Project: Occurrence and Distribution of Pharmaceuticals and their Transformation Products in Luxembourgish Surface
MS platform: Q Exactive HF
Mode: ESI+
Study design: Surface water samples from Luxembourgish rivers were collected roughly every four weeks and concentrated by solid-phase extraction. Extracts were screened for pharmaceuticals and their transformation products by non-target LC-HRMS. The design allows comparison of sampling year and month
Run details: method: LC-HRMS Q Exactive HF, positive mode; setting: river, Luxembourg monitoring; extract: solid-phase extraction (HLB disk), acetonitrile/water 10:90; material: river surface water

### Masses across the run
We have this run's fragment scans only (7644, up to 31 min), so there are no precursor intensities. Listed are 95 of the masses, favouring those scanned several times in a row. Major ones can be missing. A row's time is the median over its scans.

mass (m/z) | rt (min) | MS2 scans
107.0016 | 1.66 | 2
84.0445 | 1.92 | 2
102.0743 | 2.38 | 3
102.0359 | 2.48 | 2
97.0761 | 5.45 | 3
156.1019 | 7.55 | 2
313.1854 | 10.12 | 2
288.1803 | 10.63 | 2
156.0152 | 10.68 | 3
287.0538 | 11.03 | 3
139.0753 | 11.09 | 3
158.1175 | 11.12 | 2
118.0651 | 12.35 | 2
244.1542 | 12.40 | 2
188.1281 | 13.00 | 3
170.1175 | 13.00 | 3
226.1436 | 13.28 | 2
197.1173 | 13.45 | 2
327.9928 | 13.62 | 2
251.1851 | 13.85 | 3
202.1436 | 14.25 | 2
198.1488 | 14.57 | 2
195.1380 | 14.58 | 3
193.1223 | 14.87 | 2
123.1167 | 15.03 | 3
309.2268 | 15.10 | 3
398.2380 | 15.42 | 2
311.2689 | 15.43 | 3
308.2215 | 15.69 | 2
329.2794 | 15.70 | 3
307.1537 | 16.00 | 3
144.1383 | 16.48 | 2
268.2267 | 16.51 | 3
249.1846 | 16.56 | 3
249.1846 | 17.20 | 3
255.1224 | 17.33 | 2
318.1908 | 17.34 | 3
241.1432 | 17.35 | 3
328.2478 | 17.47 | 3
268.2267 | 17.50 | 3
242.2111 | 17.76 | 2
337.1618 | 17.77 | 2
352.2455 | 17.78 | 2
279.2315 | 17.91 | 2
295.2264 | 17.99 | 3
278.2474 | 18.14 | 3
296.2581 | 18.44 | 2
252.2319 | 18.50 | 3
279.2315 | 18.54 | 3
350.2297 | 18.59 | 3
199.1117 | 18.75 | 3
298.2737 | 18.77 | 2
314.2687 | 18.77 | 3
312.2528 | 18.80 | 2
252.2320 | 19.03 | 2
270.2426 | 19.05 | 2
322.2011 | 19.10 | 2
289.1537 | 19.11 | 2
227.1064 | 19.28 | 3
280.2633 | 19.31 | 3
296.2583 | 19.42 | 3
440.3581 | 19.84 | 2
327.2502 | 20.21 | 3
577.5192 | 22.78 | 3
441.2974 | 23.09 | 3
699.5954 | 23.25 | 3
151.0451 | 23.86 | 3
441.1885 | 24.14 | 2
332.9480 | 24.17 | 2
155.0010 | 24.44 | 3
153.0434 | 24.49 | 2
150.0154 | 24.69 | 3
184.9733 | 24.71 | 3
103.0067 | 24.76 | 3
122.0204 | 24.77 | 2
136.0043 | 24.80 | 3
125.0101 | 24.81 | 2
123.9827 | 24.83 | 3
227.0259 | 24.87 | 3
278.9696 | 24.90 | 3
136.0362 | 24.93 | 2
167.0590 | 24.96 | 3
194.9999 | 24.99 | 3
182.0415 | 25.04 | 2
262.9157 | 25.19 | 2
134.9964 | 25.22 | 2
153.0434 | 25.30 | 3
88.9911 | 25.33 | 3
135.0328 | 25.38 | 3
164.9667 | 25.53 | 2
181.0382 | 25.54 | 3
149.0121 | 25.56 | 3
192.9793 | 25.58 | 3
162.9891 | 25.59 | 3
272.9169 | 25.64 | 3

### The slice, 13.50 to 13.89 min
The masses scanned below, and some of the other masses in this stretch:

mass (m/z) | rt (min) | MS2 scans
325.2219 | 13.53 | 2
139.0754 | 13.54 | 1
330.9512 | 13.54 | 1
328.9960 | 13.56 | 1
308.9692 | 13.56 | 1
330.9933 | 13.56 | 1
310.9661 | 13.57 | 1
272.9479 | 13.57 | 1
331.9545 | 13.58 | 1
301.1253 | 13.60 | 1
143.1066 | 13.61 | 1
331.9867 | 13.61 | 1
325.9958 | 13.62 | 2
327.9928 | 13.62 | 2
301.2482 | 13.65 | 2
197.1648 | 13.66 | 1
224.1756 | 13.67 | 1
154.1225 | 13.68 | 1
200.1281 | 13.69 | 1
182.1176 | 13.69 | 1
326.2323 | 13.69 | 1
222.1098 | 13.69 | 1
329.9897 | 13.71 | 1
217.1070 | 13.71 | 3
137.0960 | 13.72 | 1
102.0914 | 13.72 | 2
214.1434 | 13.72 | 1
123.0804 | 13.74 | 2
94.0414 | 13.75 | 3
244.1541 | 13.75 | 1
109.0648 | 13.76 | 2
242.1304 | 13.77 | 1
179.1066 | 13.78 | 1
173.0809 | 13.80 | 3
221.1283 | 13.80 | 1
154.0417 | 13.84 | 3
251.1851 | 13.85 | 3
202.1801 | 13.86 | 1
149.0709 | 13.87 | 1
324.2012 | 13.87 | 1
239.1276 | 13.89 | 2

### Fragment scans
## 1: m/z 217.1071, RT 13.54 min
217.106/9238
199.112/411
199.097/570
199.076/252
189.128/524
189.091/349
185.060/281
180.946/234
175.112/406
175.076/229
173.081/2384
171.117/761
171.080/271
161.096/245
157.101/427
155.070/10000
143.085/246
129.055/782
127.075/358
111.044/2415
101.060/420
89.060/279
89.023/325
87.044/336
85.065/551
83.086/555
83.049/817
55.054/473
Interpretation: Tentatively Lactone G (AA-DEG), O=C1CCCCC(=O)OCCOCCO1 or a related isomer (C10H16O5, [M+H]+). (p = 0.60).
Peak assignments:
- 55.054: C4H7+
- 83.049: C5H7O+
- 83.086: C6H11+
- 85.065: C5H9O+
- 101.060: C5H9O2+
- 111.044: C6H7O2+
- 129.055: C6H9O3+
- 155.070: C8H11O3+
- 173.081: C8H13O4+
- 199.097: C10H15O4+
- 217.106: precursor
Candidates for C10H16O5 [M+H]+, with the chance of each:
- 0.45 Lactone G (AA-DEG), O=C1CCCCC(=O)OCCOCCO1
- 0.55 not listed

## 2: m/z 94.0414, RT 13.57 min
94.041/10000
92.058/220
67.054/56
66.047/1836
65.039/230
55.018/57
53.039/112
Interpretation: Precursor loses CO to 66.047. Small ions: 65.039 C5H5+, 53.039 C4H5+. Formula: undetermined. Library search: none.

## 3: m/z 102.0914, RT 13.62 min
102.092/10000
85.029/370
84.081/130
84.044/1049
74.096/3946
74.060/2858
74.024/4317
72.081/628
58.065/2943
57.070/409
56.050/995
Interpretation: The ion is C5H12NO+. (p = 1.00).
Peak assignments:
- 56.050: C3H6N+
- 57.070: C4H9+
- 58.065: C3H8N+
- 72.081: C4H10N+
- 74.060: C3H8NO+
- 74.096: C4H12N+
- 102.092: precursor

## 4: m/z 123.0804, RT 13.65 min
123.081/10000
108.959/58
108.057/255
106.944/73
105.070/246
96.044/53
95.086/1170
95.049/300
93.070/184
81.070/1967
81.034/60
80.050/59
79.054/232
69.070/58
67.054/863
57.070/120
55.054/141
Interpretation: The ion is C8H11O+. (p = 1.00). Class: Phenols.
Peak assignments:
- 55.054: C4H7+
- 57.070: C4H9+
- 67.054: C5H7+
- 79.054: C6H7+
- 81.070: C6H9+
- 93.070: C7H9+
- 95.049: C6H7O+
- 95.086: C7H11+
- 105.070: C8H9+
- 108.057: C7H8O+•
- 123.081: precursor

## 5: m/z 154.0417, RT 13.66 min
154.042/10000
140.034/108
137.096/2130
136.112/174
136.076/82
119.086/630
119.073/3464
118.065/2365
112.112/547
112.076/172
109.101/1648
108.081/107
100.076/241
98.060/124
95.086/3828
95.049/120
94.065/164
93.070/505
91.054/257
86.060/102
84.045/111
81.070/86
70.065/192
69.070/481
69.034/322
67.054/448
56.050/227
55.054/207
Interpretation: Tentative composition C8H9ClN+.

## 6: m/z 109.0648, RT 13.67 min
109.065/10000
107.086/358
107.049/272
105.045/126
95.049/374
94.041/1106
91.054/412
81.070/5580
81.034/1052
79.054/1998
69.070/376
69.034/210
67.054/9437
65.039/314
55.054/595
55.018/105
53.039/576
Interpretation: The ion is C7H9O+. (p = 1.00).
Peak assignments:
- 53.039: C4H5+
- 55.054: C4H7+
- 67.054: C5H7+
- 79.054: C6H7+
- 81.034: C5H5O+
- 81.070: C6H9+
- 91.054: C7H7+
- 94.041: C6H6O+•
- 109.065: precursor

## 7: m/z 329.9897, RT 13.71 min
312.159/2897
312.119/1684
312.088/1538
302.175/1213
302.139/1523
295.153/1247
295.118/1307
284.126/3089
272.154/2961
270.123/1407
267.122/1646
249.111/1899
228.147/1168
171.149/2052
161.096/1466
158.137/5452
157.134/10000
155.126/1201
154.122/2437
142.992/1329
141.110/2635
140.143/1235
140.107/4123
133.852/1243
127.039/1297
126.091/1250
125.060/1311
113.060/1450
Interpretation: Small ions: 127.039 C6H7O3+. Formula: undetermined. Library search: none.

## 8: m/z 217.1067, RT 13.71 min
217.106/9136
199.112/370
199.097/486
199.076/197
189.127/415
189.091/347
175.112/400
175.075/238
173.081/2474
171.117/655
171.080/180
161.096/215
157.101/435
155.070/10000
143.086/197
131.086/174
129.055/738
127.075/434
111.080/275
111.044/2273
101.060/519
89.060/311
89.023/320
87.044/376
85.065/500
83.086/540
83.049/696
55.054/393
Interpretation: Tentatively Lactone G (AA-DEG), O=C1CCCCC(=O)OCCOCCO1 or a related isomer (C10H16O5, [M+H]+). (p = 0.60).
Peak assignments:
- 83.049: C5H7O+
- 83.086: C6H11+
- 85.065: C5H9O+
- 101.060: C5H9O2+
- 111.044: C6H7O2+
- 127.075: C7H11O2+
- 129.055: C6H9O3+
- 155.070: C8H11O3+
- 173.081: C8H13O4+
- 199.097: C10H15O4+
- 217.106: precursor
Candidates for C10H16O5 [M+H]+, with the chance of each:
- 0.46 Lactone G (AA-DEG), O=C1CCCCC(=O)OCCOCCO1
- 0.54 not listed

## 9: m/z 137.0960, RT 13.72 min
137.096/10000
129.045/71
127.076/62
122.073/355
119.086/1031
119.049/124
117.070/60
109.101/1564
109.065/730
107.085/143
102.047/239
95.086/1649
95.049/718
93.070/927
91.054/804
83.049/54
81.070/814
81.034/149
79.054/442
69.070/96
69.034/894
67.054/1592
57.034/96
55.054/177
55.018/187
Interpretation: The ion is C9H13O+. (p = 1.00).
Peak assignments:
- 55.018: C3H3O+
- 55.054: C4H7+
- 57.034: C3H5O+
- 67.054: C5H7+
- 69.034: C4H5O+
- 69.070: C5H9+
- 79.054: C6H7+
- 81.034: C5H5O+
- 81.070: C6H9+
- 91.054: C7H7+
- 93.070: C7H9+
- 95.049: C6H7O+
- 95.086: C7H11+
- 107.085: C8H11+
- 109.065: C7H9O+
- 109.101: C8H13+
- 119.086: C9H11+
- 122.073: C8H10O+•
- 137.096: precursor

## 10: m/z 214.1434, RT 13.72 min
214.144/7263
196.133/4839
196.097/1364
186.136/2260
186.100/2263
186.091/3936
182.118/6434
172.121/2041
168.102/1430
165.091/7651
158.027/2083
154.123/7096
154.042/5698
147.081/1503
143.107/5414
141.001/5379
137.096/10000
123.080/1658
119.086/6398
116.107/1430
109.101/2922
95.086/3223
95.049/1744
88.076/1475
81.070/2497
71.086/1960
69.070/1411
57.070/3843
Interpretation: The ion is C11H20NO3+. (p = 1.00).
Peak assignments:
- 57.070: C4H9+
- 69.070: C5H9+
- 71.086: C5H11+
- 81.070: C6H9+
- 95.049: C6H7O+
- 95.086: C7H11+
- 109.101: C8H13+
- 119.086: C9H11+
- 123.080: C8H11O+
- 137.096: C9H13O+
- 143.107: C8H15O2+
- 147.081: C10H11O+
- 154.123: C9H16NO+
- 165.091: C10H13O2+
- 168.102: C9H14NO2+
- 182.118: C10H16NO2+
- 196.133: C11H18NO2+
- 214.144: precursor

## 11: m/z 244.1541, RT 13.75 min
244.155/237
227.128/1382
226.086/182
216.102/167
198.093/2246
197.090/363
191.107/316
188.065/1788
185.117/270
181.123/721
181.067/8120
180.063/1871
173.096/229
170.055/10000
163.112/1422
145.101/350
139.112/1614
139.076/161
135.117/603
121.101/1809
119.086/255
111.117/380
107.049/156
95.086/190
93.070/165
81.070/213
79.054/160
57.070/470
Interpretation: Ion C12H22NO4+, likely [M+NH4]+ of C12H18O4; structure open. Some main peaks are unassigned, so the spectrum may be mixed.

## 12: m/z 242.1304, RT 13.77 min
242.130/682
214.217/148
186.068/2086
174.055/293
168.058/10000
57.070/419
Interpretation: [M+H]+ of C13H20ClNO: threo-Dihydrobupropion, CC(NC(C)(C)C)C(O)c1cccc(Cl)c1. (p = 0.97). Class: Benzene and substituted derivatives.
Peak assignments:
- 57.070: C4H9+ (piece *C(C)(C)C)
- 168.058: C9H11ClN+
- 186.068: C9H13ClNO+ (piece *NC(C)C(O)c1cccc(Cl)c1)
- 242.130: precursor
Candidates for C13H20ClNO [M+H]+, with the chance of each:
- 0.97 threo-Dihydrobupropion, CC(NC(C)(C)C)C(O)c1cccc(Cl)c1
- 0.03 not listed

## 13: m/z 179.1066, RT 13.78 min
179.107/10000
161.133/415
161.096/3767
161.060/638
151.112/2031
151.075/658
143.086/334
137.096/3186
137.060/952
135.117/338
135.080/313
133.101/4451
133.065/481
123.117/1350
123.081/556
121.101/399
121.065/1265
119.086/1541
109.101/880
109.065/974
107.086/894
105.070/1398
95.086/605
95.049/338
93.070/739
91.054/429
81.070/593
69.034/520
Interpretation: The ion is C11H15O2+. (p = 1.00).
Peak assignments:
- 69.034: C4H5O+
- 81.070: C6H9+
- 91.054: C7H7+
- 93.070: C7H9+
- 95.049: C6H7O+
- 95.086: C7H11+
- 105.070: C8H9+
- 107.086: C8H11+
- 109.065: C7H9O+
- 109.101: C8H13+
- 119.086: C9H11+
- 121.065: C8H9O+
- 121.101: C9H13+
- 123.081: C8H11O+
- 123.117: C9H15+
- 133.065: C9H9O+
- 133.101: C10H13+
- 135.080: C9H11O+
- 135.117: C10H15+
- 137.060: C8H9O2+
- 137.096: C9H13O+
- 143.086: C11H11+
- 151.075: C9H11O2+
- 151.112: C10H15O+
- 161.096: C11H13O+
- 179.107: precursor

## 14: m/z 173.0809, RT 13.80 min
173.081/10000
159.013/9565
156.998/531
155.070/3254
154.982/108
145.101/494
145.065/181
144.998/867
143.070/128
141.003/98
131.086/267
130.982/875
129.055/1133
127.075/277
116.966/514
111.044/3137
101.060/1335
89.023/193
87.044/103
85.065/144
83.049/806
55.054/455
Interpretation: The ion is C8H13O4+. Possibly formed in the source.

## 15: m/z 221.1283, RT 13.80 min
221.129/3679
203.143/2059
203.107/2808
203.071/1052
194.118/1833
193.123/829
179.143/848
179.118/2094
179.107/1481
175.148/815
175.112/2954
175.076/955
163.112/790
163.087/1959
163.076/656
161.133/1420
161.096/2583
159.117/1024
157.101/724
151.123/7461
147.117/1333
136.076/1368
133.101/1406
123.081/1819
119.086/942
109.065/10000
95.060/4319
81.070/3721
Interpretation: Precursor loses HCN to 194.118, C2H2O to 179.118. Small ions: 159.117 C12H15+, 157.101 C12H13+, 151.123 C9H15N2+, 147.117 C11H15+, 136.076 C8H10NO+, 133.101 C10H13+, 123.081 C8H11O+, 119.086 C9H11+, 109.065 C7H9O+, 95.060 C5H7N2+, 81.070 C6H9+. Candidate ion formulas, none certain: C12H17N2O2+ 0.37. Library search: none.

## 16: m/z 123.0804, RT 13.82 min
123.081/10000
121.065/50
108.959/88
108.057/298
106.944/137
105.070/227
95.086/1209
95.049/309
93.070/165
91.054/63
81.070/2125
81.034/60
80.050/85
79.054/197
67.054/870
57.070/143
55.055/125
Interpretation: The ion is C8H11O+. (p = 1.00). Class: Phenols.
Peak assignments:
- 55.055: C4H7+
- 57.070: C4H9+
- 67.054: C5H7+
- 79.054: C6H7+
- 81.070: C6H9+
- 93.070: C7H9+
- 95.049: C6H7O+
- 95.086: C7H11+
- 105.070: C8H9+
- 108.057: C7H8O+•
- 123.081: precursor

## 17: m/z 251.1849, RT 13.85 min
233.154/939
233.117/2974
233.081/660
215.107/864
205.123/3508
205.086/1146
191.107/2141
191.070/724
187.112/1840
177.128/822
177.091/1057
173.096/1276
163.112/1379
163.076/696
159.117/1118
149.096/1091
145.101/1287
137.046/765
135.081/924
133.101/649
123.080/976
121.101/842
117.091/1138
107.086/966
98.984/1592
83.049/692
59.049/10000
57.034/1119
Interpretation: Tentative composition C12H27O5+.

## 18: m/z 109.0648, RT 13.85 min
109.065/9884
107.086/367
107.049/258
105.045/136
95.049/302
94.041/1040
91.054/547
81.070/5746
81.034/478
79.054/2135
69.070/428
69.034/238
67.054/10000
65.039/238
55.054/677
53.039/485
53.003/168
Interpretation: The ion is C7H9O+. (p = 1.00).
Peak assignments:
- 53.039: C4H5+
- 55.054: C4H7+
- 67.054: C5H7+
- 79.054: C6H7+
- 81.034: C5H5O+
- 81.070: C6H9+
- 91.054: C7H7+
- 94.041: C6H6O+•
- 109.065: precursor

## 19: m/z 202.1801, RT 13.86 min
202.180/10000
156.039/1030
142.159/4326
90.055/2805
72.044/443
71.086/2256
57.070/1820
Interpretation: Ion C11H24NO2+, likely [M+H]+ of C11H23NO2; structure open. (p = 0.99). Class: Carboxylic acids and derivatives.
Peak assignments:
- 57.070: C4H9+
- 71.086: C5H11+
- 72.044: C3H6NO+
- 90.055: C3H8NO2+
- 142.159: C9H20N+
- 202.180: precursor

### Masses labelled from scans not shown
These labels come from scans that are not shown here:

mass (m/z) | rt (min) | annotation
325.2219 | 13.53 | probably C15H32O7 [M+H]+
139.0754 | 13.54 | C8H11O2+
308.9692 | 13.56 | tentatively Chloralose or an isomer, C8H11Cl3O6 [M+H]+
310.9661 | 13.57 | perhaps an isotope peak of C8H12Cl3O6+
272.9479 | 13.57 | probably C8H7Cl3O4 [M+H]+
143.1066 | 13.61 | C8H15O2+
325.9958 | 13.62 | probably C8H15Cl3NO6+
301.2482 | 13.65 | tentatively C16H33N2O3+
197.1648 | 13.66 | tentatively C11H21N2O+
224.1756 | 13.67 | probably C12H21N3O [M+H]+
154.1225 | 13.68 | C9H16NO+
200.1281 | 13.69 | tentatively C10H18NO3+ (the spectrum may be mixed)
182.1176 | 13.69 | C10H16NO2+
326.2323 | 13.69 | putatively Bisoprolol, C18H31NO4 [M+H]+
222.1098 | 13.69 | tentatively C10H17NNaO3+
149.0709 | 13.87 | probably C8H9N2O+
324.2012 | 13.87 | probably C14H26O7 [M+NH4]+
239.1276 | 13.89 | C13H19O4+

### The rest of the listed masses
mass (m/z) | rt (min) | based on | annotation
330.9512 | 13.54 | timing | probably [M+Na]+ of the molecule that gives 308.9692 (tentatively Chloralose or an isomer)
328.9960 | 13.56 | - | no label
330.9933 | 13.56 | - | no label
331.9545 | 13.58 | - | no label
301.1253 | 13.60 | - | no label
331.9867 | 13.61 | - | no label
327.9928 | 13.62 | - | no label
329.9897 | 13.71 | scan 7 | no label
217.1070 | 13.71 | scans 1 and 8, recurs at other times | tentatively Lactone G (AA-DEG) or an isomer, C10H16O5 [M+H]+, usually a lab contaminant (perhaps background, or a peak's tail)
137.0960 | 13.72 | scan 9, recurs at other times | C9H13O+ (perhaps background, or a peak's tail)
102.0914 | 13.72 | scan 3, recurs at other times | C5H12NO+ (perhaps background, or a peak's tail)
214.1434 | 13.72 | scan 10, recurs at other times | C11H20NO3+ (perhaps background, or a peak's tail)
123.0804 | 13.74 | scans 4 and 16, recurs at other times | C8H11O+ (perhaps background, or a peak's tail)
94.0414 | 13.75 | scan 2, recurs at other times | no label (perhaps background, or a peak's tail)
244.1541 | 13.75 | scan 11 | probably C12H18O4 [M+NH4]+ (the spectrum may be mixed)
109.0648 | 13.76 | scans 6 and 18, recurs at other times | C7H9O+ (perhaps background, or a peak's tail)
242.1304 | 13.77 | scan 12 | threo-Dihydrobupropion, C13H20ClNO [M+H]+
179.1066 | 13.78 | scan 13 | C11H15O2+
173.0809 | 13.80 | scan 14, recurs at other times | probably C8H13O4+ (perhaps background, or a peak's tail)
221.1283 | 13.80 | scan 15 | no label
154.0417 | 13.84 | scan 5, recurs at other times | tentatively C8H9ClN+ (perhaps background, or a peak's tail)
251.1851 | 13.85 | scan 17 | tentatively C12H27O5+
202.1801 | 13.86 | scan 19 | probably C11H23NO2 [M+H]+

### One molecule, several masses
- At 13.56 min, 2 masses probably come from one molecule, tentatively Chloralose or an isomer (C8H11Cl3O6): 308.9692 [M+H]+ and 330.9512 [M+Na]+.